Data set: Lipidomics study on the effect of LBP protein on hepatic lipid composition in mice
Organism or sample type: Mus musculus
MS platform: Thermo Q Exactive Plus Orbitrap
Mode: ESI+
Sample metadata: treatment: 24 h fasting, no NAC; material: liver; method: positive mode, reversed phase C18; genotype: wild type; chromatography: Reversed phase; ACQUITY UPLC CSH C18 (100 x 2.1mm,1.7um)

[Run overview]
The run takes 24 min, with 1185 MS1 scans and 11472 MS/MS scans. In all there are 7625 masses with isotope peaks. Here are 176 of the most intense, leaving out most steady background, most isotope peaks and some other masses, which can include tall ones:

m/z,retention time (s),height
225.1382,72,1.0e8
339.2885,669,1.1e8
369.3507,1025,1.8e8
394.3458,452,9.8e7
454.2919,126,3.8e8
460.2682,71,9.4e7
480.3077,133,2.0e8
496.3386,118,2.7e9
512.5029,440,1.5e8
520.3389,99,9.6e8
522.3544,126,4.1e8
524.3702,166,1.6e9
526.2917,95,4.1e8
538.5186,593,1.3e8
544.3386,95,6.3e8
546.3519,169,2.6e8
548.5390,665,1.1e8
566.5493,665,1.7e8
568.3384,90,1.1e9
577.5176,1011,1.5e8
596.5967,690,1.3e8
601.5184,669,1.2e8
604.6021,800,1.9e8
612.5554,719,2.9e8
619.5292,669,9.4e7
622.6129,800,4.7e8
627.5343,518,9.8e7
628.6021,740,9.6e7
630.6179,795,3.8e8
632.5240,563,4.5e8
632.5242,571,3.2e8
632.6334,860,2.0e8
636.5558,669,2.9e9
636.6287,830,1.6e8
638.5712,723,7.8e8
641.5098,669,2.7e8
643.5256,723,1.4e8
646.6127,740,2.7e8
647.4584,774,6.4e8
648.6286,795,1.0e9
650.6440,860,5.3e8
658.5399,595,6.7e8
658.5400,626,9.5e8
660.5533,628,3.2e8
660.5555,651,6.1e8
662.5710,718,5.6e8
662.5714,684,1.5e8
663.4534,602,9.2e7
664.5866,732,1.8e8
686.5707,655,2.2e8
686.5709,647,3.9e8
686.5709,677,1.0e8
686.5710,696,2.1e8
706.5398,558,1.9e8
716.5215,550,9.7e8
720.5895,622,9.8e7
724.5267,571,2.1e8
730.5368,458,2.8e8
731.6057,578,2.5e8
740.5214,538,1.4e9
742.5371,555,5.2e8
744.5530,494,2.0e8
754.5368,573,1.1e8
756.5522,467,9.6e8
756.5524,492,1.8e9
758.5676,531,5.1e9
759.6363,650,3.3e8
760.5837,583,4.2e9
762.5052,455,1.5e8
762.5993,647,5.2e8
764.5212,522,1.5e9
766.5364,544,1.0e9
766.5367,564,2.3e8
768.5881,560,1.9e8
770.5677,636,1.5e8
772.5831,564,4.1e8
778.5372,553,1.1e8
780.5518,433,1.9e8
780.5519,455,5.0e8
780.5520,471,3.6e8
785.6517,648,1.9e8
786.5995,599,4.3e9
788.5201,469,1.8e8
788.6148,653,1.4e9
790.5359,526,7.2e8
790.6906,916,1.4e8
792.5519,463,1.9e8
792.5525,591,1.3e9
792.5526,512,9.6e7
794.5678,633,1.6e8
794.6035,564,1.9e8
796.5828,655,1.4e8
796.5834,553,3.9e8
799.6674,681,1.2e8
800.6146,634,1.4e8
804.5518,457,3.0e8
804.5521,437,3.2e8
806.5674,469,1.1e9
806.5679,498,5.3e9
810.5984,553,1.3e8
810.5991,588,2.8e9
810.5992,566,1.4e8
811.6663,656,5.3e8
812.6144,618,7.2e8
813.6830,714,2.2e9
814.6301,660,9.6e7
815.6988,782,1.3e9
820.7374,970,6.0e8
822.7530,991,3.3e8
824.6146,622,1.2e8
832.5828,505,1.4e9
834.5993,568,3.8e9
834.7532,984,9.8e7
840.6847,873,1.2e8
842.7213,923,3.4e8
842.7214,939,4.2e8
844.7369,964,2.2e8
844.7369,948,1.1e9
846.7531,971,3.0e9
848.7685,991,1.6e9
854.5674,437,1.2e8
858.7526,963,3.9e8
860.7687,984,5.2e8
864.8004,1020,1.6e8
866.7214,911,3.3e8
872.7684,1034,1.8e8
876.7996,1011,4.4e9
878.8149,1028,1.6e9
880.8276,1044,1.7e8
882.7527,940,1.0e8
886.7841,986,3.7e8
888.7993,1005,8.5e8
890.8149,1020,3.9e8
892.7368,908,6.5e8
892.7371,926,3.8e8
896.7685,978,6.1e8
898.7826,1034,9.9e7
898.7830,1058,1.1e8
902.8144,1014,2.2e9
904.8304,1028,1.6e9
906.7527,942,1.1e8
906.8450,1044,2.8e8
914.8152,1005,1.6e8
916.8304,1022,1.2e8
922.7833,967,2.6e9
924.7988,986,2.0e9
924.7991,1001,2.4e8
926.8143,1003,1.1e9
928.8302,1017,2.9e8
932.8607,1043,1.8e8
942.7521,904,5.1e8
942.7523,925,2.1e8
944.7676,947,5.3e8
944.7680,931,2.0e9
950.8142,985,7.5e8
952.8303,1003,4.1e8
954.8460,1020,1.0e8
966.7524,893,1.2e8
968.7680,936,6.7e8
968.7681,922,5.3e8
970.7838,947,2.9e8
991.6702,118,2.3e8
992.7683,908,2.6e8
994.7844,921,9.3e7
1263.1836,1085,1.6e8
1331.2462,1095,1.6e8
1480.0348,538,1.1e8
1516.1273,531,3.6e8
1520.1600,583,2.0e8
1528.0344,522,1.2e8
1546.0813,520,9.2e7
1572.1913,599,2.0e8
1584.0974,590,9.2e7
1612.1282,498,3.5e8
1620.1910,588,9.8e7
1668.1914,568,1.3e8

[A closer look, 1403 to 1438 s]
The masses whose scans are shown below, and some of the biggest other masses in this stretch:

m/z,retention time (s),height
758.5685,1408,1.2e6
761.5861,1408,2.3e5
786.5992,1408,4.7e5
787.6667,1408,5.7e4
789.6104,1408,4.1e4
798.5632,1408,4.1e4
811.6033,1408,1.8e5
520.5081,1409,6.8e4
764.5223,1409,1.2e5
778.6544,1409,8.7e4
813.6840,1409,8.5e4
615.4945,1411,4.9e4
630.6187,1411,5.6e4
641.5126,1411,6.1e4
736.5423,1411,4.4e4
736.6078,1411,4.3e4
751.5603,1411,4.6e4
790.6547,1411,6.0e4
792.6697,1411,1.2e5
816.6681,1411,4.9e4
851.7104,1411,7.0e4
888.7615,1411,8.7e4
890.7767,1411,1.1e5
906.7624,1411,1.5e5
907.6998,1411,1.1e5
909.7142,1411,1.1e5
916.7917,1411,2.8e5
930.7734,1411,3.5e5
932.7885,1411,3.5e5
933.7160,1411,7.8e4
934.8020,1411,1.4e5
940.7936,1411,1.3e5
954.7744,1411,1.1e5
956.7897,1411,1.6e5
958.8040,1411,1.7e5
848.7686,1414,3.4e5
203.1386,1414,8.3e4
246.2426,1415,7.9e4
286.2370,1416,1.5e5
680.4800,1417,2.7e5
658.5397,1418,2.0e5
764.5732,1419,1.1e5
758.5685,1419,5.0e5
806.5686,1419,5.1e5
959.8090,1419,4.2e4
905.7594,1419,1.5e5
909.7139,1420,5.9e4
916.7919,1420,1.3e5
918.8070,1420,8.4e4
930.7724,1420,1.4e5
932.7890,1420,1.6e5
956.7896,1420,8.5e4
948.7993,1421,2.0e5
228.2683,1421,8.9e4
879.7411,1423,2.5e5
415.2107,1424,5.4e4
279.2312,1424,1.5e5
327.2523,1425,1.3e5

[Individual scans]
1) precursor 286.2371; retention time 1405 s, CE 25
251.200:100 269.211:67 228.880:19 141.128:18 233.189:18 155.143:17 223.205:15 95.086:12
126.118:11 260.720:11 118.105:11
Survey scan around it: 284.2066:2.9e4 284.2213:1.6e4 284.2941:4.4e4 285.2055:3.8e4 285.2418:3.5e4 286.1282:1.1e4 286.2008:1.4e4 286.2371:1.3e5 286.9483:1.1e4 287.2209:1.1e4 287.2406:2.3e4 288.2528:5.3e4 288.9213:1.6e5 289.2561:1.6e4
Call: Likely formula C16H28O3 ([M+NH4]+, ion C16H32NO3+).
Peaks:
  269.211 = C16H29O3+
  251.200 = C16H27O2+
  155.143 = C10H19O+
  141.128 = C9H17O+
  95.086 = C7H11+

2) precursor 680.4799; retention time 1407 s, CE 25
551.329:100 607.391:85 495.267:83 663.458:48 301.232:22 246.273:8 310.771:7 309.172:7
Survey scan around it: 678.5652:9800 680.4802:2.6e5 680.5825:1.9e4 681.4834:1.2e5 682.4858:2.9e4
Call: [M+NH4]+ of C42H63O4P; probably Tris(2,4-di-tert-butylphenyl)phosphate, CC(C)(C)c1ccc(OP(=O)(Oc2ccc(C(C)(C)C)cc2C(C)(C)C)Oc2ccc(C(C)(C)C)cc2C(C)(C)C)c(C(C)(C)C)c1 or a near isomer. Class: Organic phosphoric acids and derivatives.
Peaks:
  663.458 = C42H64O4P+
  607.391 = C38H56O4P+
  551.329 = C34H48O4P+
  495.267 = C30H40O4P+
Ranked candidates for C42H63O4P [M+NH4]+:
  Tris(2,4-di-tert-butylphenyl)phosphate, CC(C)(C)c1ccc(OP(=O)(Oc2ccc(C(C)(C)C)cc2C(C)(C)C)Oc2ccc(C(C)(C)C)cc2C(C)(C)C)c(C(C)(C)C)c1 (36%)
  tris(3,5-ditert-butylphenyl) phosphate, CC(C)(C)c1cc(OP(=O)(Oc2cc(C(C)(C)C)cc(C(C)(C)C)c2)Oc2cc(C(C)(C)C)cc(C(C)(C)C)c2)cc(C(C)(C)C)c1 (4%)
  none of these (60%)

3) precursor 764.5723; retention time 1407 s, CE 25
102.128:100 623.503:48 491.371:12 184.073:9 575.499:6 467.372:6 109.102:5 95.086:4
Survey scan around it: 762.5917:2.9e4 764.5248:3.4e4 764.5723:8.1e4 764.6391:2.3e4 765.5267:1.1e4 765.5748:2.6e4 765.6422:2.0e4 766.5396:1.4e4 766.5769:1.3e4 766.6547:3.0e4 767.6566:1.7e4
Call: Low-mass fragments fit 109.102 C8H13+, 102.128 C6H16N+.

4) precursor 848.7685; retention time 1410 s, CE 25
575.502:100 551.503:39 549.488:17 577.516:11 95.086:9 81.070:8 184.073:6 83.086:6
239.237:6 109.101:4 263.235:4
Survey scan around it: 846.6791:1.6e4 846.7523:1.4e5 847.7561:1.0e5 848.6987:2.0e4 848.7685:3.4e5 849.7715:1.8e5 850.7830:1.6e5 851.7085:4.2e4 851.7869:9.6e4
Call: Level 3: TG 50:2 | C53H98O6 | [M+NH4]+.
Peaks:
  575.502 = C37H67O4+
  551.503 = C35H67O4+
  549.488 = C35H65O4+
  239.237 = C16H31O+
  109.101 = C8H13+
  95.086 = C7H11+
  83.086 = C6H11+
  81.070 = C6H9+

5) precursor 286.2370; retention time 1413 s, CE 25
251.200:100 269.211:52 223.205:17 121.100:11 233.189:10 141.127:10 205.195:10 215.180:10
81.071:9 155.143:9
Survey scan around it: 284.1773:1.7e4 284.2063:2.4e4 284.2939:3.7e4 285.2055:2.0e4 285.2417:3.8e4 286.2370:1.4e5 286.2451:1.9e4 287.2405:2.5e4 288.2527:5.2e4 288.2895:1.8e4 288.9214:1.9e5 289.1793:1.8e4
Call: Likely formula C16H28O3 ([M+NH4]+, ion C16H32NO3+).
Peaks:
  269.211 = C16H29O3+
  251.200 = C16H27O2+
  223.205 = C15H27O+
  215.180 = C16H23+
  205.195 = C15H25+
  155.143 = C10H19O+
  141.127 = C9H17O+
  81.071 = C6H9+

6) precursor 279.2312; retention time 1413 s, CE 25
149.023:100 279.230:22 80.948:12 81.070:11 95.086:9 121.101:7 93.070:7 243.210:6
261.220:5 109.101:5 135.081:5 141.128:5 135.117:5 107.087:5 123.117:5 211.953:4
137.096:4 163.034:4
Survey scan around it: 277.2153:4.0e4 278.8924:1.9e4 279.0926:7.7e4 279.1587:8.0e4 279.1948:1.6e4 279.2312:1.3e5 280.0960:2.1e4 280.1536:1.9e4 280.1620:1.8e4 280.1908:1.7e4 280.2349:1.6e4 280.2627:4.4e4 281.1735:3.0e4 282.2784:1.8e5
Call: Ion formula C18H31O2+; adduct and structure open. The spectrum may be mixed.

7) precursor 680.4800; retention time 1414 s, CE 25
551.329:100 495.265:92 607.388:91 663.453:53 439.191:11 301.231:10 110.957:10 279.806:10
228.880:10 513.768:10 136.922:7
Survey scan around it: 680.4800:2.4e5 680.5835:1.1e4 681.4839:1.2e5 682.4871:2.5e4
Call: [M+NH4]+ of C42H63O4P; probably Tris(2,4-di-tert-butylphenyl)phosphate, CC(C)(C)c1ccc(OP(=O)(Oc2ccc(C(C)(C)C)cc2C(C)(C)C)Oc2ccc(C(C)(C)C)cc2C(C)(C)C)c(C(C)(C)C)c1 or a near isomer. Class: Organic phosphoric acids and derivatives.
Peaks:
  663.453 = C42H64O4P+
  551.329 = C34H48O4P+
  495.265 = C30H40O4P+
Ranked candidates for C42H63O4P [M+NH4]+:
  Tris(2,4-di-tert-butylphenyl)phosphate, CC(C)(C)c1ccc(OP(=O)(Oc2ccc(C(C)(C)C)cc2C(C)(C)C)Oc2ccc(C(C)(C)C)cc2C(C)(C)C)c(C(C)(C)C)c1 (36%)
  tris(3,5-ditert-butylphenyl) phosphate, CC(C)(C)c1cc(OP(=O)(Oc2cc(C(C)(C)C)cc(C(C)(C)C)c2)Oc2cc(C(C)(C)C)cc(C(C)(C)C)c2)cc(C(C)(C)C)c1 (4%)
  none of these (60%)

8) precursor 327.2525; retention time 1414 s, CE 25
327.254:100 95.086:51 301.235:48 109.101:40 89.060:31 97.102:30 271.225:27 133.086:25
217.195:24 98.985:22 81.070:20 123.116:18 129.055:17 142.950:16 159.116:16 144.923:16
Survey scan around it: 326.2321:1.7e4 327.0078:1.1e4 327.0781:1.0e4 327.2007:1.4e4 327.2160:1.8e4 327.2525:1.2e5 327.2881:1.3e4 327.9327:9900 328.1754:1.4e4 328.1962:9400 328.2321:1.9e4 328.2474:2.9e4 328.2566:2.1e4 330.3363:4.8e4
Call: Ion formula probably C19H35O4+.
Peaks:
  327.254 = C19H35O4+ precursor
  217.195 = C16H25+
  129.055 = C6H9O3+
  123.116 = C9H15+
  109.101 = C8H13+
  97.102 = C7H13+
  95.086 = C7H11+
  81.070 = C6H9+

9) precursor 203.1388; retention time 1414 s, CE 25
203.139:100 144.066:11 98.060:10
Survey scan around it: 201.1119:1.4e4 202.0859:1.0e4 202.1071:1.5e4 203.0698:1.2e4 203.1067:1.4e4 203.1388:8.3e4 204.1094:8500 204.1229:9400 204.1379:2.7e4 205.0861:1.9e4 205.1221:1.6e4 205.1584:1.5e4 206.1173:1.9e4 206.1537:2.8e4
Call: Likely formula C9H18N2O3 ([M+H]+, ion C9H19N2O3+).
Peaks:
  203.139 = C9H19N2O3+ precursor
  144.066 = C6H10NO3+
  98.060 = C5H8NO+

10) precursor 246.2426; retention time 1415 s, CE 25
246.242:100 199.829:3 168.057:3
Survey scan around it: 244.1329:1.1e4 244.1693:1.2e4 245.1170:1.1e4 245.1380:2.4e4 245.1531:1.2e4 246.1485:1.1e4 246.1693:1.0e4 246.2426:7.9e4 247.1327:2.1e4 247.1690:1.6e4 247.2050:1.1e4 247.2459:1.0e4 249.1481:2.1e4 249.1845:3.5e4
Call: Ion formula C14H32NO2+; adduct and structure open. A better scan would help confirm this.

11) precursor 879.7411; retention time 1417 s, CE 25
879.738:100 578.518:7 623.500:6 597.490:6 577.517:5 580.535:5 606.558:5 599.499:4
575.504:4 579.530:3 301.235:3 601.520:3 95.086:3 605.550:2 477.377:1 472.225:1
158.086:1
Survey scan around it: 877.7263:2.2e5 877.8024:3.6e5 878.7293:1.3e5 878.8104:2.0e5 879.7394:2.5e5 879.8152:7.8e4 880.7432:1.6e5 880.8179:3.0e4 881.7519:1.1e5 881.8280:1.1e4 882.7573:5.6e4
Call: Ion formula C55H100NaO6+; adduct and structure open. Class: Glycerolipids. A better scan would help confirm this.
Peaks:
  879.738 = C55H100NaO6+ precursor
  623.500 = C39H68NaO4+
  597.490 = C39H65O4+
  577.517 = C35H70NaO4+
  95.086 = C7H11+

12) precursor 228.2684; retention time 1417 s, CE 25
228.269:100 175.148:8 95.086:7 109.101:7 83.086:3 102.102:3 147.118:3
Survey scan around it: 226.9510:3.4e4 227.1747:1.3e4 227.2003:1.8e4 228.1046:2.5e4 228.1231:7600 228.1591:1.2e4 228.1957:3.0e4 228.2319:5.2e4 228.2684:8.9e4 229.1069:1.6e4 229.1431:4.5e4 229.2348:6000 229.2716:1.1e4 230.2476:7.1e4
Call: Ion formula C15H34N+; adduct and structure open. A better scan would help confirm this. The spectrum may be mixed.

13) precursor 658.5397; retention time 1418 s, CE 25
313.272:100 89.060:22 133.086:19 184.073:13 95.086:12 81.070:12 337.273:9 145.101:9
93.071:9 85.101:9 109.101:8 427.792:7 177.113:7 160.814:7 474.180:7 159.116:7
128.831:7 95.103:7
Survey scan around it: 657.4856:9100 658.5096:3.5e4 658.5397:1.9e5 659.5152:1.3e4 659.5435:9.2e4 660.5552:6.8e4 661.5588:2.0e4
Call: Ion formula C41H72NO5+; adduct and structure open. A better scan would help confirm this.

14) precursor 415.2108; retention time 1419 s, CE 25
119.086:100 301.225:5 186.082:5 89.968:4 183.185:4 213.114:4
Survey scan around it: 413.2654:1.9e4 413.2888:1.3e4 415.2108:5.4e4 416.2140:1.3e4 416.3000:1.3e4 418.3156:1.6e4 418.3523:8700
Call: Ion formula probably C24H31O6+. A better scan would help confirm this.
Peaks:
  119.086 = C9H11+
Ranked candidates:
  Schizandrin, COc1cc2c(c(OC)c1OC)-c1c(cc(OC)c(OC)c1OC)CC(C)(O)C(C)C2 as [M+H-H2O]+ (23%)
  Dimethyldibenzylidene sorbitol, Cc1ccc(C2OC3COC(c4ccc(C)c(C)c4)OC3C(C(O)CO)O2)cc1C as [M+H]+ (5%)
  CCc1ccc(C2OC3COC(c4ccc(CC)cc4)OC3C(C(O)CO)O2)cc1 as [M+H]+ (3%)
  none of these (69%)

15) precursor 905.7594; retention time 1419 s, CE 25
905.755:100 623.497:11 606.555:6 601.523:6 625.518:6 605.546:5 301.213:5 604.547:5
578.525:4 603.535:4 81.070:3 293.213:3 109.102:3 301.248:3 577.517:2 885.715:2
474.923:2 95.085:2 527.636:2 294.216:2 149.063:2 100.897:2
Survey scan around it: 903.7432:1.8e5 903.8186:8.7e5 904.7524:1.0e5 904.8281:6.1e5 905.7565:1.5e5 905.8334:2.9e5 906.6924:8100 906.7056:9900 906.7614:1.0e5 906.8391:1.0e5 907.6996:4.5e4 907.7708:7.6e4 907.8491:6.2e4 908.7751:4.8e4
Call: Low-mass fragments fit 109.102 C8H13+, 95.085 C7H11+, 81.070 C6H9+. The spectrum may be mixed.

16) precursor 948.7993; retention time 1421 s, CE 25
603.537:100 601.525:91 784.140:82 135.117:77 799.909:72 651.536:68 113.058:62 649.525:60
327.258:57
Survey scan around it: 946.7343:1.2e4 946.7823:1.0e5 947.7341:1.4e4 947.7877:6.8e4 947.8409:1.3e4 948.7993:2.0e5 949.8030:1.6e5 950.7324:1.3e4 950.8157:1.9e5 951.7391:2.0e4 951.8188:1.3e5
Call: Ion formula C61H106NO6+; adduct and structure open. Class: Glycerolipids.
Peaks:
  651.536 = C43H71O4+
  603.537 = C39H71O4+
  601.525 = C42H67NO+•
  135.117 = C10H15+

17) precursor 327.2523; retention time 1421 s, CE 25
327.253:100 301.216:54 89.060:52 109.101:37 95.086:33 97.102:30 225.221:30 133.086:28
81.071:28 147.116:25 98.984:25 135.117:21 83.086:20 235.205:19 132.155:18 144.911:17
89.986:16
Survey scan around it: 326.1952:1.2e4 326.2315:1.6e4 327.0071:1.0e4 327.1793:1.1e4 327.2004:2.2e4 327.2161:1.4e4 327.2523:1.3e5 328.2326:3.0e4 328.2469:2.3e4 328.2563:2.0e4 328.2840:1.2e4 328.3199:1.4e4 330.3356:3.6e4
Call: Ion formula C19H35O4+; adduct and structure open. A better scan would help confirm this.
Peaks:
  327.253 = C19H35O4+ precursor
  235.205 = C16H27O+
  225.221 = C15H29O+
  147.116 = C11H15+
  135.117 = C10H15+
  109.101 = C8H13+
  97.102 = C7H13+
  95.086 = C7H11+
  83.086 = C6H11+
  81.071 = C6H9+

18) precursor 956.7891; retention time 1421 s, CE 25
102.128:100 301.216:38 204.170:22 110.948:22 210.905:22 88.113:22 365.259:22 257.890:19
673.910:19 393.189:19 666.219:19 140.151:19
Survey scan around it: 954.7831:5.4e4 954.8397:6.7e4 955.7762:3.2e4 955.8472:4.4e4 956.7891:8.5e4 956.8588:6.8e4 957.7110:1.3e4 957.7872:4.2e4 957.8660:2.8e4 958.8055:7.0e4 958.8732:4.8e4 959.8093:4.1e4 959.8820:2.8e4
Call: Low-mass fragments fit 102.128 C6H16N+, 88.113 C5H14N+.

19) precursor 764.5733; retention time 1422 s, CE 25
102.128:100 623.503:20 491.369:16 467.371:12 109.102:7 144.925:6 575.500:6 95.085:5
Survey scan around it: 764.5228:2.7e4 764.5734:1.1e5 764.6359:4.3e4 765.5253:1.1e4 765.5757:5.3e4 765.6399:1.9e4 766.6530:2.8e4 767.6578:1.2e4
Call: Low-mass fragments fit 109.102 C8H13+, 102.128 C6H16N+, 95.085 C7H11+.

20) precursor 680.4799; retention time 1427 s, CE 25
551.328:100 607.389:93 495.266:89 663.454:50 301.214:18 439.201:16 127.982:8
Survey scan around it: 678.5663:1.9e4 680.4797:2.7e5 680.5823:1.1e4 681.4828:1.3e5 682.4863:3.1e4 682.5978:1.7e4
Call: [M+NH4]+ of C42H63O4P; probably Tris(2,4-di-tert-butylphenyl)phosphate, CC(C)(C)c1ccc(OP(=O)(Oc2ccc(C(C)(C)C)cc2C(C)(C)C)Oc2ccc(C(C)(C)C)cc2C(C)(C)C)c(C(C)(C)C)c1 or a near isomer. Class: Organic phosphoric acids and derivatives.
Peaks:
  663.454 = C42H64O4P+
  551.328 = C34H48O4P+
  495.266 = C30H40O4P+
Ranked candidates for C42H63O4P [M+NH4]+:
  Tris(2,4-di-tert-butylphenyl)phosphate, CC(C)(C)c1ccc(OP(=O)(Oc2ccc(C(C)(C)C)cc2C(C)(C)C)Oc2ccc(C(C)(C)C)cc2C(C)(C)C)c(C(C)(C)C)c1 (36%)
  tris(3,5-ditert-butylphenyl) phosphate, CC(C)(C)c1cc(OP(=O)(Oc2cc(C(C)(C)C)cc(C(C)(C)C)c2)Oc2cc(C(C)(C)C)cc(C(C)(C)C)c2)cc(C(C)(C)C)c1 (4%)
  none of these (60%)

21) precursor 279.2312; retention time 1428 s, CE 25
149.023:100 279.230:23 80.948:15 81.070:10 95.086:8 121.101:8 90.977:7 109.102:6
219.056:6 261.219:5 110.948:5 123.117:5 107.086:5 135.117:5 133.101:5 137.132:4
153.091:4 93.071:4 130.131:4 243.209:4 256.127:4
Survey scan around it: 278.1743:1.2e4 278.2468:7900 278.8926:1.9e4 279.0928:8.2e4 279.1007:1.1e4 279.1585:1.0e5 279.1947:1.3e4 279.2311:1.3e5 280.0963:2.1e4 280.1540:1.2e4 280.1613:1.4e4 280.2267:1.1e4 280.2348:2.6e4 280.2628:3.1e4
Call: Ion formula C18H31O2+; adduct and structure open. A better scan would help confirm this. The spectrum may be mixed.

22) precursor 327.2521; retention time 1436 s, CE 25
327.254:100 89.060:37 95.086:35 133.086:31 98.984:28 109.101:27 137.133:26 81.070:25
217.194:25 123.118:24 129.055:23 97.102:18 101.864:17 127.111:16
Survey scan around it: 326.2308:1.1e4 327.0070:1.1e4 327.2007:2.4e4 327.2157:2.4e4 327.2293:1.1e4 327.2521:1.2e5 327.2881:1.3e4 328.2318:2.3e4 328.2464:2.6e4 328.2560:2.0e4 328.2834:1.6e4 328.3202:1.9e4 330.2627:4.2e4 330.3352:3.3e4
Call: Ion formula probably C19H35O4+.
Peaks:
  327.254 = C19H35O4+ precursor
  137.133 = C10H17+
  129.055 = C6H9O3+
  127.111 = C8H15O+
  123.118 = C9H15+
  109.101 = C8H13+
  97.102 = C7H13+
  95.086 = C7H11+
  81.070 = C6H9+

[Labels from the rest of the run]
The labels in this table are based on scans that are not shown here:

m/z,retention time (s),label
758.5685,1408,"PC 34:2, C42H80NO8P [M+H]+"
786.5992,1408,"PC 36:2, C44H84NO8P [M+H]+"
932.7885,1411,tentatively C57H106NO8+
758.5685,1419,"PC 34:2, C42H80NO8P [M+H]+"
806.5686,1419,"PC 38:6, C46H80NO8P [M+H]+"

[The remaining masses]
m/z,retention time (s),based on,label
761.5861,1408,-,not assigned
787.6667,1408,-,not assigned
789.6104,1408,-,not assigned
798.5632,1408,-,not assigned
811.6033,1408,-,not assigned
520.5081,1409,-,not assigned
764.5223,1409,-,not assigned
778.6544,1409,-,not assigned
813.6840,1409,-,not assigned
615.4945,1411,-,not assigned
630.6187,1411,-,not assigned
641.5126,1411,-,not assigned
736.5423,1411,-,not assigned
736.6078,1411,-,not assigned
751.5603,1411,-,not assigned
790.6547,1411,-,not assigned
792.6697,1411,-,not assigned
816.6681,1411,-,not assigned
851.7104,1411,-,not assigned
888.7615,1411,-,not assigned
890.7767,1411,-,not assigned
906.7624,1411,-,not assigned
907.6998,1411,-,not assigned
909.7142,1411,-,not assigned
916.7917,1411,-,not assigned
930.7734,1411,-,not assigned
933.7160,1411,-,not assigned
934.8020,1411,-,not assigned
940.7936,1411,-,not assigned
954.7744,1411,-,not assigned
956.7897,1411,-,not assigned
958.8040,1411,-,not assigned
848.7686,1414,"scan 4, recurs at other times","TG 50:2, C53H98O6 [M+NH4]+ (perhaps background, or a peak's tail)"
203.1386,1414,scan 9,probably C9H18N2O3 [M+H]+
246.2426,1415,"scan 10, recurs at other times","probably C14H32NO2+ (perhaps background, or a peak's tail)"
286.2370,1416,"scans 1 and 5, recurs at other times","probably C16H28O3 [M+NH4]+ (perhaps background, or a peak's tail)"
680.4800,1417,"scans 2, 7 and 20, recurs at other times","likely Tris(2,4-di-tert-butylphenyl)phosphate or an isomer, C42H63O4P [M+NH4]+, usually a lab contaminant (perhaps background, or a peak's tail)"
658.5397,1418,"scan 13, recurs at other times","probably C41H72NO5+ (perhaps background, or a peak's tail)"
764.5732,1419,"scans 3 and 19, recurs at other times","not assigned (perhaps background, or a peak's tail)"
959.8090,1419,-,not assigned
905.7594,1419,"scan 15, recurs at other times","not assigned (perhaps background, or a peak's tail)"
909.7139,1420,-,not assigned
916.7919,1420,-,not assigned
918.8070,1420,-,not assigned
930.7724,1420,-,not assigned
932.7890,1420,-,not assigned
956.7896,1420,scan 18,not assigned
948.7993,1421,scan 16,C61H106NO6+
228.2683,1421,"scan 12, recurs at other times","probably C15H34N+ (the spectrum may be mixed) (perhaps background, or a peak's tail)"
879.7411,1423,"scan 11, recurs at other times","probably C55H100NaO6+ (perhaps background, or a peak's tail)"
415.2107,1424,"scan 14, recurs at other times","tentatively C24H31O6+ (perhaps background, or a peak's tail)"
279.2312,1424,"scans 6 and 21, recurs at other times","probably C18H31O2+ (the spectrum may be mixed) (perhaps background, or a peak's tail)"
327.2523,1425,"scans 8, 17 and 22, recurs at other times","tentatively C19H35O4+ (perhaps background, or a peak's tail)"